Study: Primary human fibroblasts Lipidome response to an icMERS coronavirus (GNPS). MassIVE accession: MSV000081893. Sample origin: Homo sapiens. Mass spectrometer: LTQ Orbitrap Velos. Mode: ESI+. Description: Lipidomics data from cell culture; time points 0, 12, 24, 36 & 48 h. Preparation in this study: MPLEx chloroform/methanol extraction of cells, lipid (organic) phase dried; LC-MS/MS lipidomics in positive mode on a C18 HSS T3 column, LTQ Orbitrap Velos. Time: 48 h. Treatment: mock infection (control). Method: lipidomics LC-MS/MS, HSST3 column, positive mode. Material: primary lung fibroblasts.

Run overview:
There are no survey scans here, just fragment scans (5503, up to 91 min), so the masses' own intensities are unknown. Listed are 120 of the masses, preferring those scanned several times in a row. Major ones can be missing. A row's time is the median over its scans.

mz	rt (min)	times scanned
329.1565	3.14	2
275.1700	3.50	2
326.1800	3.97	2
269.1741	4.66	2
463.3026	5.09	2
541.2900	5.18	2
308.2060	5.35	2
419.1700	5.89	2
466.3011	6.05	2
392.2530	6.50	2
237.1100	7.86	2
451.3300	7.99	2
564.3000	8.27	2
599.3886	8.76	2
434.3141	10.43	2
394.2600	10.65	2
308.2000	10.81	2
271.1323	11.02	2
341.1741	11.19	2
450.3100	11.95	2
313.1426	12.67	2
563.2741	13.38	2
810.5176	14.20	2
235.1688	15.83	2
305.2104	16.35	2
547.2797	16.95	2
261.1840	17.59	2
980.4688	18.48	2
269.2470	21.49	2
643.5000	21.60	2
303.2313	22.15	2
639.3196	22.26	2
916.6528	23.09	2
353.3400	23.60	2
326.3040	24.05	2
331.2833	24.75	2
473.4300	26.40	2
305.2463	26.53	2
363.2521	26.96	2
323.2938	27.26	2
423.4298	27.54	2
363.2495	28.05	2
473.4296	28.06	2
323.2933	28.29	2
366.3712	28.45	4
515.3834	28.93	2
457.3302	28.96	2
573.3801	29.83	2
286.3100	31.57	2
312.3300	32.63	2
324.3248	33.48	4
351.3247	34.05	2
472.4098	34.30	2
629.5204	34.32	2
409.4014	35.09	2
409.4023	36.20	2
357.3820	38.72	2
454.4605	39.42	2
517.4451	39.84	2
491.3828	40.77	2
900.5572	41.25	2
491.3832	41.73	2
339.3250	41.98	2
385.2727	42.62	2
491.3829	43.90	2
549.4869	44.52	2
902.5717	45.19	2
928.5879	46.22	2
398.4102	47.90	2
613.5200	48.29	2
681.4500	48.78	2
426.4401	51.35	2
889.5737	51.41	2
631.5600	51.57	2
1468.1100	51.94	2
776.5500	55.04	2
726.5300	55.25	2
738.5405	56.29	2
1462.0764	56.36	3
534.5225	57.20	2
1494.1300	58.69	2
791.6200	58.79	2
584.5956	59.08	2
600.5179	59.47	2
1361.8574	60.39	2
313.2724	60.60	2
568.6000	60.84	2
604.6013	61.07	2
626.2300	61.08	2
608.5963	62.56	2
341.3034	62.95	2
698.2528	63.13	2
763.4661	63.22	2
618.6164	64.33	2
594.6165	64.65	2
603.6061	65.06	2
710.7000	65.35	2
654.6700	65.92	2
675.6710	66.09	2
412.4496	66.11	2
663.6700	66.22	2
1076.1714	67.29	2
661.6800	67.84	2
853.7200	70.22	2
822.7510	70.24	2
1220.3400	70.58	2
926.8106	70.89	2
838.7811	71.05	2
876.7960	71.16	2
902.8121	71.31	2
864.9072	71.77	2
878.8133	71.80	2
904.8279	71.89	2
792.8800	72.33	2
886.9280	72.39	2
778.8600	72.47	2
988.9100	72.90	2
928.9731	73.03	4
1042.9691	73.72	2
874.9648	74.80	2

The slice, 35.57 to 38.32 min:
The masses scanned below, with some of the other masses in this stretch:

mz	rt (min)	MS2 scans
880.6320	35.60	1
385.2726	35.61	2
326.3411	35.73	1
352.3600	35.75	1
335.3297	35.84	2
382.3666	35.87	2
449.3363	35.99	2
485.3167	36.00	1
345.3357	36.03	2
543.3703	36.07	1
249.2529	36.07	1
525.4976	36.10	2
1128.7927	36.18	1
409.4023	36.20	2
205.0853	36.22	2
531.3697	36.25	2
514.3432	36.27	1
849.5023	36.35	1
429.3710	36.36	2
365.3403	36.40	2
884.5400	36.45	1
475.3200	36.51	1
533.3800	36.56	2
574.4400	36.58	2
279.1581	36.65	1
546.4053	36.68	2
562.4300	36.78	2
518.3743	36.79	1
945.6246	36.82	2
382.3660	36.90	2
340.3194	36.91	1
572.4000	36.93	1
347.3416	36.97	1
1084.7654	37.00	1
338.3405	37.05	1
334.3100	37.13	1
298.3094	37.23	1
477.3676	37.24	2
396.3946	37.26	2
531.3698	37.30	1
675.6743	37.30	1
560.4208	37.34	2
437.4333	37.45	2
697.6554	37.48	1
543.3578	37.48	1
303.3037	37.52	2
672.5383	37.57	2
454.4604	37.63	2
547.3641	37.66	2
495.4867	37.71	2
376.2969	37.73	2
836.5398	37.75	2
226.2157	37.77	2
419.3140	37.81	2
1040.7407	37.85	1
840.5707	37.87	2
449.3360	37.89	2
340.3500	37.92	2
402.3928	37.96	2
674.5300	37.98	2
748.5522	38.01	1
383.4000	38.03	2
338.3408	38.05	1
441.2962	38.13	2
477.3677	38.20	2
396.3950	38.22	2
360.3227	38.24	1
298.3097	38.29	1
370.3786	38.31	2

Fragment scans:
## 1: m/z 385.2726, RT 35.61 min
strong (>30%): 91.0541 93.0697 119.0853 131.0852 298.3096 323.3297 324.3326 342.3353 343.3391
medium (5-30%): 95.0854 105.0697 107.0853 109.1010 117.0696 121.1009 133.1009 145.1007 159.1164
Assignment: Ion formula probably C25H37O3+. Estimated probability 0.81.
Annotated peaks: m/z 91.0541 C7H7+; m/z 93.0697 C7H9+; m/z 95.0854 C7H11+; m/z 105.0697 C8H9+; m/z 107.0853 C8H11+; m/z 109.1010 C8H13+; m/z 117.0696 C9H9+; m/z 119.0853 C9H11+; m/z 121.1009 C9H13+; m/z 131.0852 C10H11+; m/z 133.1009 C10H13+; m/z 145.1007 C11H13+; m/z 159.1164 C12H15+

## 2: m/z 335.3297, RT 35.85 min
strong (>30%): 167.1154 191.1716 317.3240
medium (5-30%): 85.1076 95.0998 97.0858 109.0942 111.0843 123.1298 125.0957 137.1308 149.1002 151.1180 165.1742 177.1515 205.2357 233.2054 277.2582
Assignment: Ion formula probably C23H43O+. Another ion of the same compound would help confirm this. Some main peaks are unassigned, so the spectrum may be mixed.

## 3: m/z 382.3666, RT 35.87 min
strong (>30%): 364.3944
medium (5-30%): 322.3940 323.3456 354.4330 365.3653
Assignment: Ion formula probably C24H48NO2+. This scan alone may not settle the call. Some main peaks are unassigned, so the spectrum may be mixed.

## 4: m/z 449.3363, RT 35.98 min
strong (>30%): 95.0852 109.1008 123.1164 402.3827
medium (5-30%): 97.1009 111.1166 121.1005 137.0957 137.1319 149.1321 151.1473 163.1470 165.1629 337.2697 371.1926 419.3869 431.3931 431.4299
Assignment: Fragments with one fitting formula: 165.1629 C12H21+, 163.1470 C12H19+, 151.1473 C11H19+, 149.1321 C11H17+, 137.1319 C10H17+, 123.1164 C9H15+, 121.1005 C9H13+, 111.1166 C8H15+, 109.1008 C8H13+, 97.1009 C7H13+, 95.0852 C7H11+. Formula candidates: C26H45N2O4+, score 0.35. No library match.

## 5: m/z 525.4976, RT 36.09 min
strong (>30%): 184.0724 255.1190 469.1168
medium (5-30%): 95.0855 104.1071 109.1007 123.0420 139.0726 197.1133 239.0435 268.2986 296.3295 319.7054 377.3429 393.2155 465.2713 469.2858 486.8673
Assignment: Fragments with one fitting formula: 109.1007 C8H13+, 104.1071 C5H14NO+, 95.0855 C7H11+. Commonly read as 104.1071 (choline), though other structures fit. Formula: undetermined. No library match.

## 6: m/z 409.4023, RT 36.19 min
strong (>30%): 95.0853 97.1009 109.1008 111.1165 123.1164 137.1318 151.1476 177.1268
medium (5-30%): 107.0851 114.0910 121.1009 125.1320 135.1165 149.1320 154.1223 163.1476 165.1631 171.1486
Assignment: C27H53O2+; most likely C27H52O2 as [M+H]+. No structure assigned. Estimated probability 0.92.
Annotated peaks: m/z 95.0853 C7H11+; m/z 97.1009 C7H13+; m/z 107.0851 C8H11+; m/z 109.1008 C8H13+; m/z 111.1165 C8H15+; m/z 121.1009 C9H13+; m/z 123.1164 C9H15+; m/z 125.1320 C9H17+; m/z 135.1165 C10H15+; m/z 137.1318 C10H17+; m/z 149.1320 C11H17+; m/z 151.1476 C11H19+; m/z 163.1476 C12H19+; m/z 165.1631 C12H21+

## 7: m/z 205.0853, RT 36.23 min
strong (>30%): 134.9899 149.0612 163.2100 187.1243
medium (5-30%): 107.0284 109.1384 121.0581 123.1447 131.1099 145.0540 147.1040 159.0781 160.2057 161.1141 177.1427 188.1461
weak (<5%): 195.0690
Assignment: Ion formula C12H13O3+; adduct and structure open. This scan alone may not settle the call. Some main peaks are unassigned, so the spectrum may be mixed.

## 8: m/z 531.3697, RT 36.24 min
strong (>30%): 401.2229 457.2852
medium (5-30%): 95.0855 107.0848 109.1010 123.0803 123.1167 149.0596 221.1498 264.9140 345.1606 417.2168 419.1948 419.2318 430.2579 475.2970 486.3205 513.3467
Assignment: Fragments with one fitting formula: 123.1167 C9H15+, 123.0803 C8H11O+, 109.1010 C8H13+, 107.0848 C8H11+, 95.0855 C7H11+. Formula: undetermined. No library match.

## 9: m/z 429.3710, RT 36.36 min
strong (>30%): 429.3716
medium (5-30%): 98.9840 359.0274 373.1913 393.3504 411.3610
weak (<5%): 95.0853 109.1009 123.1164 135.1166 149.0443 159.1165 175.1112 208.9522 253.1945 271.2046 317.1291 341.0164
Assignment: C29H49O2+; most likely C29H48O2 as [M+H]+. No structure assigned.

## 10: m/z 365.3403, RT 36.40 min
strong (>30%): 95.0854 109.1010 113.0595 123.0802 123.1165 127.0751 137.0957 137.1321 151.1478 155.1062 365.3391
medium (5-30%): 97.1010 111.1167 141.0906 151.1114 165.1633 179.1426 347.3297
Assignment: Ion formula C24H45O2+; adduct and structure open. Estimated probability 0.96.
Annotated peaks: m/z 95.0854 C7H11+; m/z 97.1010 C7H13+; m/z 109.1010 C8H13+; m/z 111.1167 C8H15+; m/z 113.0595 C6H9O2+; m/z 123.0802 C8H11O+; m/z 123.1165 C9H15+; m/z 127.0751 C7H11O2+; m/z 137.0957 C9H13O+; m/z 137.1321 C10H17+; m/z 141.0906 C8H13O2+; m/z 151.1114 C10H15O+; m/z 151.1478 C11H19+; m/z 155.1062 C9H15O2+; m/z 165.1633 C12H21+; m/z 179.1426 C12H19O+; m/z 347.3297 C24H43O+ (loss of H2O); m/z 365.3391 C24H45O2+ (precursor)

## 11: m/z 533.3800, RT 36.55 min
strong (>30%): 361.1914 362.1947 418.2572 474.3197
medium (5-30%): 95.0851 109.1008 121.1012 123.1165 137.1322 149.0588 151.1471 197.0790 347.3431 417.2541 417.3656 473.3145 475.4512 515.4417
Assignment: Fragments with one fitting formula: 151.1471 C11H19+, 137.1322 C10H17+, 123.1165 C9H15+, 121.1012 C9H13+, 109.1008 C8H13+, 95.0851 C7H11+. Formula: undetermined. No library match.

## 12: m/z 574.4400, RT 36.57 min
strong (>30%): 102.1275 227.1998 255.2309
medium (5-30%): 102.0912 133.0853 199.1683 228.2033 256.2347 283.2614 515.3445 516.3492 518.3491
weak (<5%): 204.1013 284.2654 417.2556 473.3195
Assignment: Fragments with one fitting formula: 102.1275 C6H16N+, 102.0912 C5H12NO+. Formula: undetermined. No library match.

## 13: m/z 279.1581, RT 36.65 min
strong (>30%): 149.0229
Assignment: Formula C16H22O4, ion [M+H]+. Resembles Dibutyl phthalate (CCCCOC(=O)c1ccccc1C(=O)OCCCC) but not peak for peak; possibly an isomer. Class: Benzenoids / Benzene and substituted derivatives.
Annotated peaks: m/z 149.0229 C8H5O3+

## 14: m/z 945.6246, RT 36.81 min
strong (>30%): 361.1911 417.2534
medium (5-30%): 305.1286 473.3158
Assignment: Ion formula probably C58H91O6P2+. Estimated probability 0.65. Class: Benzene and substituted derivatives.
Chance of each structure for C29H45O3P [2M+H]+: bis(2,4-ditert-butylphenyl) methyl phosphite, COP(Oc1ccc(C(C)(C)C)cc1C(C)(C)C)Oc1ccc(C(C)(C)C)cc1C(C)(C)C 0.29; CC(C)(C)c1ccc(OP(C)(=O)Oc2ccc(C(C)(C)C)cc2C(C)(C)C)c(C(C)(C)C)c1 0.11; something else 0.60

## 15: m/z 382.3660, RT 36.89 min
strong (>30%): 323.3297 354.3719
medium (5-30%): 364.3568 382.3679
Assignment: C24H48NO2+; most likely C24H47NO2 as [M+H]+. No structure assigned. Estimated probability 0.94.
Annotated peaks: m/z 323.3297 C22H43O+ (loss of C2H5NO); m/z 354.3719 C23H48NO+ (loss of CO); m/z 364.3568 C24H46NO+ (loss of H2O); m/z 382.3679 C24H48NO2+ (precursor)

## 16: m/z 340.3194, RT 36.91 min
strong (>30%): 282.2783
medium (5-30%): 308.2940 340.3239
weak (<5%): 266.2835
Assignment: Ion formula C21H42NO2+; adduct and structure open. Estimated probability 0.97.
Annotated peaks: m/z 266.2835 C18H36N+ (loss of C3H6O2); m/z 282.2783 C18H36NO+ (loss of C3H6O); m/z 308.2940 C20H38NO+ (loss of CH4O); m/z 340.3239 C21H42NO2+ (precursor)

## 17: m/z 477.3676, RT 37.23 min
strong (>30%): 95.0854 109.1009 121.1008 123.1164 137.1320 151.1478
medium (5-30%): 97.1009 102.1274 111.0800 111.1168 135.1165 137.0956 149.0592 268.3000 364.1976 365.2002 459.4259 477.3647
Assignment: Fragments with one fitting formula: 151.1478 C11H19+, 137.1320 C10H17+, 135.1165 C10H15+, 123.1164 C9H15+, 121.1008 C9H13+, 111.1168 C8H15+, 109.1009 C8H13+, 102.1274 C6H16N+, 97.1009 C7H13+, 95.0854 C7H11+. Formula candidates: C28H49N2O4+, score 0.37. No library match.

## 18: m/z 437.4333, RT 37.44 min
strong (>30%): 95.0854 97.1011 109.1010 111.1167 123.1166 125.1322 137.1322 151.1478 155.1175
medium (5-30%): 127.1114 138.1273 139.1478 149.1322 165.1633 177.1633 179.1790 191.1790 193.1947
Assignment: C29H57O2+; most likely C29H56O2 as [M+H]+. No structure assigned. Estimated probability 0.85.
Annotated peaks: m/z 95.0854 C7H11+; m/z 97.1011 C7H13+; m/z 109.1010 C8H13+; m/z 111.1167 C8H15+; m/z 123.1166 C9H15+; m/z 125.1322 C9H17+; m/z 127.1114 C8H15O+; m/z 137.1322 C10H17+; m/z 139.1478 C10H19+; m/z 149.1322 C11H17+; m/z 151.1478 C11H19+; m/z 165.1633 C12H21+; m/z 177.1633 C13H21+; m/z 179.1790 C13H23+; m/z 191.1790 C14H23+; m/z 193.1947 C14H25+

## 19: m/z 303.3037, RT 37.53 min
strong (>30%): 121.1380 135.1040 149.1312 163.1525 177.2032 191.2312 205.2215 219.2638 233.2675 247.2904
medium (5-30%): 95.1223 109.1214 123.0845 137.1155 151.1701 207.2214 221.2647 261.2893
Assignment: Ion formula C22H39+; adduct and structure open. This scan alone may not settle the call. Some main peaks are unassigned, so the spectrum may be mixed.

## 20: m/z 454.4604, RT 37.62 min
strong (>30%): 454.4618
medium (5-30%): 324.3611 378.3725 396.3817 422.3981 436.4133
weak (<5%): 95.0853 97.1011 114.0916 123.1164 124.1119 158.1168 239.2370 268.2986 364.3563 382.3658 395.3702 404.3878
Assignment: Ion formula probably C29H60NO2+.

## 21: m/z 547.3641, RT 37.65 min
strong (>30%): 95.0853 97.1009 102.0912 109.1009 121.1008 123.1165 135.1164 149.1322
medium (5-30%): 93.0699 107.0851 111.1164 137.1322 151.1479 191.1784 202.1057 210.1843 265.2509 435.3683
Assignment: Fragments with one fitting formula: 151.1479 C11H19+, 149.1322 C11H17+, 137.1322 C10H17+, 135.1164 C10H15+, 123.1165 C9H15+, 121.1008 C9H13+, 111.1164 C8H15+, 109.1009 C8H13+, 107.0851 C8H11+, 102.0912 C5H12NO+, 97.1009 C7H13+, 95.0853 C7H11+, 93.0699 C7H9+. Formula: undetermined. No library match.

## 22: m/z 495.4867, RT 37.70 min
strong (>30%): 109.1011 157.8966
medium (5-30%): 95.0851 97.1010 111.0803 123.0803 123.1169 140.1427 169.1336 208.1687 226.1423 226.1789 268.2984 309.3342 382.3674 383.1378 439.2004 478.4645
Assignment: C31H63N2O2+; most likely C31H62N2O2 as [M+H]+. No structure assigned. This scan alone may not settle the call. Estimated probability 0.76.
Annotated peaks: m/z 95.0851 C7H11+; m/z 97.1010 C7H13+; m/z 109.1011 C8H13+; m/z 111.0803 C7H11O+; m/z 123.0803 C8H11O+; m/z 123.1169 C9H15+; m/z 140.1427 C9H18N+; m/z 169.1336 C9H17N2O+; m/z 208.1687 C13H22NO+; m/z 226.1789 C13H24NO2+; m/z 268.2984 C18H38N+; m/z 382.3674 C24H48NO2+

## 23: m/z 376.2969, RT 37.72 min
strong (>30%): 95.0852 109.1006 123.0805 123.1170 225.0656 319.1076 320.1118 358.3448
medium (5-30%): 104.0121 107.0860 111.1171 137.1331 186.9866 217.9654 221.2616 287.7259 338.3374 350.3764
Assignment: Fragments with one fitting formula: 123.1170 C9H15+, 123.0805 C8H11O+, 111.1171 C8H15+, 109.1006 C8H13+, 107.0860 C8H11+, 95.0852 C7H11+. Formula: undetermined. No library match.

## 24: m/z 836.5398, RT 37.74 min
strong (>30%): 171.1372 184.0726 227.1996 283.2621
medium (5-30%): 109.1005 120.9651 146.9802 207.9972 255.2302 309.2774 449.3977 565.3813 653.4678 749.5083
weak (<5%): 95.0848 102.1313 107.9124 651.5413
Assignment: Tentatively the lipid PS 40:6 (C46H78NO10P, [M+H]+). Estimated probability 0.65.
Annotated peaks: m/z 95.0848 C7H11+; m/z 109.1005 C8H13+; m/z 146.9802 C3HNO6+•; m/z 171.1372 C10H19O2+; m/z 184.0726 C5H15NO4P+; m/z 227.1996 C14H27O2+; m/z 255.2302 C16H31O2+; m/z 283.2621 C18H35O2+; m/z 309.2774 C20H37O2+; m/z 449.3977 C29H53O3+; m/z 653.4678 C41H66O4P+; m/z 749.5083 C43H74O8P+ (loss of C3H5NO2)

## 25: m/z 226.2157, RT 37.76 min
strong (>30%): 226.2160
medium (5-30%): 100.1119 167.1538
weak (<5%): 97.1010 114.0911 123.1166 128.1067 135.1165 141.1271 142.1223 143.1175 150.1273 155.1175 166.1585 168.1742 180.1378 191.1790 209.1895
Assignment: Ion formula probably C14H28NO+. The call may need more than this one scan. Estimated probability 0.83.
Annotated peaks: m/z 97.1010 C7H13+; m/z 100.1119 C6H14N+; m/z 114.0911 C6H12NO+; m/z 123.1166 C9H15+; m/z 128.1067 C7H14NO+ (loss of C7H14); m/z 141.1271 C9H17O+ (loss of C5H11N); m/z 142.1223 C8H16NO+ (loss of C6H12); m/z 166.1585 C11H20N+ (loss of C3H8O); m/z 168.1742 C11H22N+ (loss of C3H6O); m/z 191.1790 C14H23+ (loss of H2O + NH3); m/z 209.1895 C14H25O+ (loss of NH3); m/z 226.2160 C14H28NO+ (precursor)

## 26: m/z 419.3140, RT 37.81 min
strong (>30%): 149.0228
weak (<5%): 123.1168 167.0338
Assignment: C26H43O4+; most likely C26H42O4 as [M+H]+. No structure assigned. Estimated probability 0.95. Class: Benzene and substituted derivatives.
Chance of each structure for C26H42O4 [M+H]+: Diisononyl phthalate, CC(C)CCCCCCOC(=O)c1ccccc1C(=O)OCCCCCCC(C)C 0.18; 2-(16-methylheptadecoxycarbonyl)benzoic acid, CC(C)CCCCCCCCCCCCCCCOC(=O)c1ccccc1C(=O)O 0.05; Octyl decyl phthalate, CCCCCCCCCCOC(=O)c1ccccc1C(=O)OCCCCCCCC 0.05; 2-octadecoxycarbonylbenzoic acid, CCCCCCCCCCCCCCCCCCOC(=O)c1ccccc1C(=O)O 0.04; something else 0.68
Annotated peaks: m/z 123.1168 C9H15+; m/z 149.0228 C8H5O3+; m/z 167.0338 C8H7O4+

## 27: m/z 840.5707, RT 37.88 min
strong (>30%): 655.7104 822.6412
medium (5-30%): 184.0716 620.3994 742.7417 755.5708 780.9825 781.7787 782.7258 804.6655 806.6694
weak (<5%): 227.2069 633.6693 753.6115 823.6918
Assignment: Ion formula probably C46H83NO10P+. Some main peaks are unassigned, so the spectrum may be mixed.

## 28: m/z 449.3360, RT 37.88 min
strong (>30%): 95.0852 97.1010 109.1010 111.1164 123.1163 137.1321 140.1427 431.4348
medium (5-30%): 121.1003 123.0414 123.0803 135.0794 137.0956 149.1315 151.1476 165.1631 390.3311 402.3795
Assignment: Formula candidates: C26H45N2O4+, score 0.51. Top candidate: [M+H]+ of C26H44N2O4. Assuming C26H45N2O4+: fragment formulas: 165.1631 C12H21+, 151.1476 C11H19+, 149.1315 C11H17+, 140.1427 C9H18N+, 137.1321 C10H17+, 137.0956 C9H13O+, 135.0794 C9H11O+, 123.1163 C9H15+, 123.0803 C8H11O+, 121.1003 C9H13+, 111.1164 C8H15+, 109.1010 C8H13+, 97.1010 C7H13+, 95.0852 C7H11+. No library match.

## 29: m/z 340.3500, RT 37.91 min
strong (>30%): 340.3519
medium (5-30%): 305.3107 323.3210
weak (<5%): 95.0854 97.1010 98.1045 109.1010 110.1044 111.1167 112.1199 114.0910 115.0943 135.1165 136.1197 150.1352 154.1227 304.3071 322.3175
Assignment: Fragments with one fitting formula: 135.1165 C10H15+, 111.1167 C8H15+, 109.1010 C8H13+, 97.1010 C7H13+, 95.0854 C7H11+. Formula: undetermined. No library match.

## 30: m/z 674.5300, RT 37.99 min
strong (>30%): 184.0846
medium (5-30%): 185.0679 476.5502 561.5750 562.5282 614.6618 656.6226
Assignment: Likely inorganic or metal-containing ion. Estimated probability 0.65.

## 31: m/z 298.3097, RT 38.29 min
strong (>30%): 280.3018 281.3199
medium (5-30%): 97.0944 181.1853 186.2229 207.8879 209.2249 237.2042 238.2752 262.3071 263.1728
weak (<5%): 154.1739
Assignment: Ion formula probably C19H40NO+.

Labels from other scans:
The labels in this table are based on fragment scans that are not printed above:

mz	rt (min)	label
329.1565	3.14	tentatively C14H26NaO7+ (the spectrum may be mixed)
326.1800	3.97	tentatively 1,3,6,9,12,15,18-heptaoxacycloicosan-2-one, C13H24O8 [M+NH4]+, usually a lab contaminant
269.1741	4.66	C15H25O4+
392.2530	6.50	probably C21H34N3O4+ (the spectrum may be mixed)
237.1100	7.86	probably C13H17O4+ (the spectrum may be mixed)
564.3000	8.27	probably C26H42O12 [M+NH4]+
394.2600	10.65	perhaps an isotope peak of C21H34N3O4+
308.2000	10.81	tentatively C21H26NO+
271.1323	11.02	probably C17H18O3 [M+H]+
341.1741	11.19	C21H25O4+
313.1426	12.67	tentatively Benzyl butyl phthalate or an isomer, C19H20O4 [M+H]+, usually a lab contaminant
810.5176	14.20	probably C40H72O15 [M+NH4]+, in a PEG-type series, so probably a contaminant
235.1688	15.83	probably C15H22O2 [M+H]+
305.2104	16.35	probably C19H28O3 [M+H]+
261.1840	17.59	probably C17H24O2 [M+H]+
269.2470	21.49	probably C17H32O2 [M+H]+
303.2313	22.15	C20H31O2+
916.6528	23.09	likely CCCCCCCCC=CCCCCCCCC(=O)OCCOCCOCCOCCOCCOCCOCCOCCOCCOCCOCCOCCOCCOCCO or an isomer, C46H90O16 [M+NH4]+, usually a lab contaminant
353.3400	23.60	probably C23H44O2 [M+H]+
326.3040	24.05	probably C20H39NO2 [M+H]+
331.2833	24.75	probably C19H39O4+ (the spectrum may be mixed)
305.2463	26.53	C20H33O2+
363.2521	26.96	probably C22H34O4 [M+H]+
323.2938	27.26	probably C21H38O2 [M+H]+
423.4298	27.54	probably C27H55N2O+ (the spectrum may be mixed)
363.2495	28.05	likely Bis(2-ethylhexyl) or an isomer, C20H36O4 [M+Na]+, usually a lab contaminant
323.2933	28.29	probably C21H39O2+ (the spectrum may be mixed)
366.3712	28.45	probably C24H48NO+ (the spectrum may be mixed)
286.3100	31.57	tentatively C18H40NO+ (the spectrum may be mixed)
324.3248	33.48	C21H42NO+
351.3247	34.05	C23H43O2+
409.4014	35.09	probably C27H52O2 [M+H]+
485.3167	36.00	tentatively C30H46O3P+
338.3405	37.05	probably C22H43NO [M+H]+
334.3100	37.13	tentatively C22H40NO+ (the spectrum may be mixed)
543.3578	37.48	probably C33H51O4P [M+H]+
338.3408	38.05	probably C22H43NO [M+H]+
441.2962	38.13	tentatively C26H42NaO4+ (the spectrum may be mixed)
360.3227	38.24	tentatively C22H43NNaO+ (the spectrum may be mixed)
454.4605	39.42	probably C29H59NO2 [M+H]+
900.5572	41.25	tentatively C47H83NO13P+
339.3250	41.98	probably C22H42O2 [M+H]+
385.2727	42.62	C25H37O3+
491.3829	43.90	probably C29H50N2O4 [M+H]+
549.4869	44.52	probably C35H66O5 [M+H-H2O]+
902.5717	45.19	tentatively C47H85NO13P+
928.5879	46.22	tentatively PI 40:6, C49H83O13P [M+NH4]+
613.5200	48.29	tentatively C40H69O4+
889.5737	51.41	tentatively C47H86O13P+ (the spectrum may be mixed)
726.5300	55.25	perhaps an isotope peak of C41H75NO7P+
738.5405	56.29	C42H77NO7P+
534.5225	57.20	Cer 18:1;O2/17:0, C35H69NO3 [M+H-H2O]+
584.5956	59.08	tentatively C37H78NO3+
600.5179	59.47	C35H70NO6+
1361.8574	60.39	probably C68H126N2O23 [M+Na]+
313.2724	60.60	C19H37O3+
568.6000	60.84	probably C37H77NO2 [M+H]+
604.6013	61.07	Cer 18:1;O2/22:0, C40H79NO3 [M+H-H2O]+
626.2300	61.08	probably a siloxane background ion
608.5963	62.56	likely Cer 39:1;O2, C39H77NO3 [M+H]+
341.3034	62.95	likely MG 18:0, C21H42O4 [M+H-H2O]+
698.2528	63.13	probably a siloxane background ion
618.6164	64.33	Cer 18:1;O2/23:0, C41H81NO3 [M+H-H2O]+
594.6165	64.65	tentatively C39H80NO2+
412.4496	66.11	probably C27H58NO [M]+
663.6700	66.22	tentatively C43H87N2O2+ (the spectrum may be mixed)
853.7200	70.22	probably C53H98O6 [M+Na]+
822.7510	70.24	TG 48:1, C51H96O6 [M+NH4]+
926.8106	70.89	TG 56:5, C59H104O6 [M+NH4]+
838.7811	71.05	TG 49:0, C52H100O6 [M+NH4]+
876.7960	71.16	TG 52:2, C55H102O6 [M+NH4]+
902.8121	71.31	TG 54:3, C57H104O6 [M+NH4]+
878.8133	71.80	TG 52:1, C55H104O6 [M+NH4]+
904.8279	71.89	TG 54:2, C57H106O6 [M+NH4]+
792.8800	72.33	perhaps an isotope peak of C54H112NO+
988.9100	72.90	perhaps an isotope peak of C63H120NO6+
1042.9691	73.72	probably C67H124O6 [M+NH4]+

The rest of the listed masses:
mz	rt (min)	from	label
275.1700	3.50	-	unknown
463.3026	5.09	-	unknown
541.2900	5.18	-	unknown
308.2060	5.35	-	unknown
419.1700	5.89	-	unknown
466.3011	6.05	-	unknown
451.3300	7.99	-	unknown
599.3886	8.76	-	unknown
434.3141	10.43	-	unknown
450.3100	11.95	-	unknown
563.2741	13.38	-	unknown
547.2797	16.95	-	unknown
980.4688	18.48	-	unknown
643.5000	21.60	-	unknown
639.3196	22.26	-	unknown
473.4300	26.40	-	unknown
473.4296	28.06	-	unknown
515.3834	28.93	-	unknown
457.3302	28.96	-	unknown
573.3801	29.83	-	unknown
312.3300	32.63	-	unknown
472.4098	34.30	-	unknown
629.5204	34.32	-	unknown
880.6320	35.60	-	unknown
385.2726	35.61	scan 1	tentatively C25H37O3+
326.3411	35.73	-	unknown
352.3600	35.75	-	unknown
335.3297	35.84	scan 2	tentatively C23H43O+ (the spectrum may be mixed)
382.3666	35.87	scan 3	tentatively C24H48NO2+ (the spectrum may be mixed)
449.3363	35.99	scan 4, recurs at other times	unknown (perhaps background, or a peak's tail)
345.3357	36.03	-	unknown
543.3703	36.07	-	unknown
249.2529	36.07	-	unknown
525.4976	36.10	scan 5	unknown
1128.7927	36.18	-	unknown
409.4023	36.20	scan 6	probably C27H52O2 [M+H]+
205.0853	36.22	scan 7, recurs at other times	probably C12H13O3+ (the spectrum may be mixed) (perhaps background, or a peak's tail)
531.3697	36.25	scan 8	unknown
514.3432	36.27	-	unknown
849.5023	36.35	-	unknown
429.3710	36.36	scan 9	probably C29H48O2 [M+H]+
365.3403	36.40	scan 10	C24H45O2+
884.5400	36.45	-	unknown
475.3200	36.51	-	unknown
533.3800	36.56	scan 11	unknown
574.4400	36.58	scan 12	unknown
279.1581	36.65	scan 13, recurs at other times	tentatively Dibutyl phthalate or an isomer, C16H22O4 [M+H]+, usually a lab contaminant (perhaps background, or a peak's tail)
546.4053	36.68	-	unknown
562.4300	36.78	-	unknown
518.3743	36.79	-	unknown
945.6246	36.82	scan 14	tentatively C58H91O6P2+
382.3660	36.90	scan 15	probably C24H47NO2 [M+H]+
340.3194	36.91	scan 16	C21H42NO2+
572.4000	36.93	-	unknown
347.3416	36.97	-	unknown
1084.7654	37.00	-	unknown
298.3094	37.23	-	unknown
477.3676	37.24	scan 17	unknown
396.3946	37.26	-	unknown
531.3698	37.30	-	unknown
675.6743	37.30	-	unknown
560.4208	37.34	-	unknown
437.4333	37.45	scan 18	probably C29H56O2 [M+H]+
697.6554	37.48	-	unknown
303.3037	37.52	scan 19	probably C22H39+ (the spectrum may be mixed)
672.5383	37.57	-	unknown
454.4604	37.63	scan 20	tentatively C29H60NO2+
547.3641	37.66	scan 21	unknown
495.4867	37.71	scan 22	probably C31H62N2O2 [M+H]+
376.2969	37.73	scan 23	unknown
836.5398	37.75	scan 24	tentatively PS 40:6, C46H78NO10P [M+H]+
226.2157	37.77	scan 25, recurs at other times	tentatively C14H28NO+ (perhaps background, or a peak's tail)
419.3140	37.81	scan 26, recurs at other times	probably C26H42O4 [M+H]+ (perhaps background, or a peak's tail)
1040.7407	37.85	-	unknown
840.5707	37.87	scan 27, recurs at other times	tentatively C46H83NO10P+ (the spectrum may be mixed) (perhaps background, or a peak's tail)
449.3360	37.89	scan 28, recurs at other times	unknown (perhaps background, or a peak's tail)
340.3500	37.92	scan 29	unknown
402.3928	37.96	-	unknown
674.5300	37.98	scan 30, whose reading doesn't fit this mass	unknown
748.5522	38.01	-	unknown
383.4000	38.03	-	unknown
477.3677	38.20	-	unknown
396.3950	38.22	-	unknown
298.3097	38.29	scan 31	tentatively C19H40NO+
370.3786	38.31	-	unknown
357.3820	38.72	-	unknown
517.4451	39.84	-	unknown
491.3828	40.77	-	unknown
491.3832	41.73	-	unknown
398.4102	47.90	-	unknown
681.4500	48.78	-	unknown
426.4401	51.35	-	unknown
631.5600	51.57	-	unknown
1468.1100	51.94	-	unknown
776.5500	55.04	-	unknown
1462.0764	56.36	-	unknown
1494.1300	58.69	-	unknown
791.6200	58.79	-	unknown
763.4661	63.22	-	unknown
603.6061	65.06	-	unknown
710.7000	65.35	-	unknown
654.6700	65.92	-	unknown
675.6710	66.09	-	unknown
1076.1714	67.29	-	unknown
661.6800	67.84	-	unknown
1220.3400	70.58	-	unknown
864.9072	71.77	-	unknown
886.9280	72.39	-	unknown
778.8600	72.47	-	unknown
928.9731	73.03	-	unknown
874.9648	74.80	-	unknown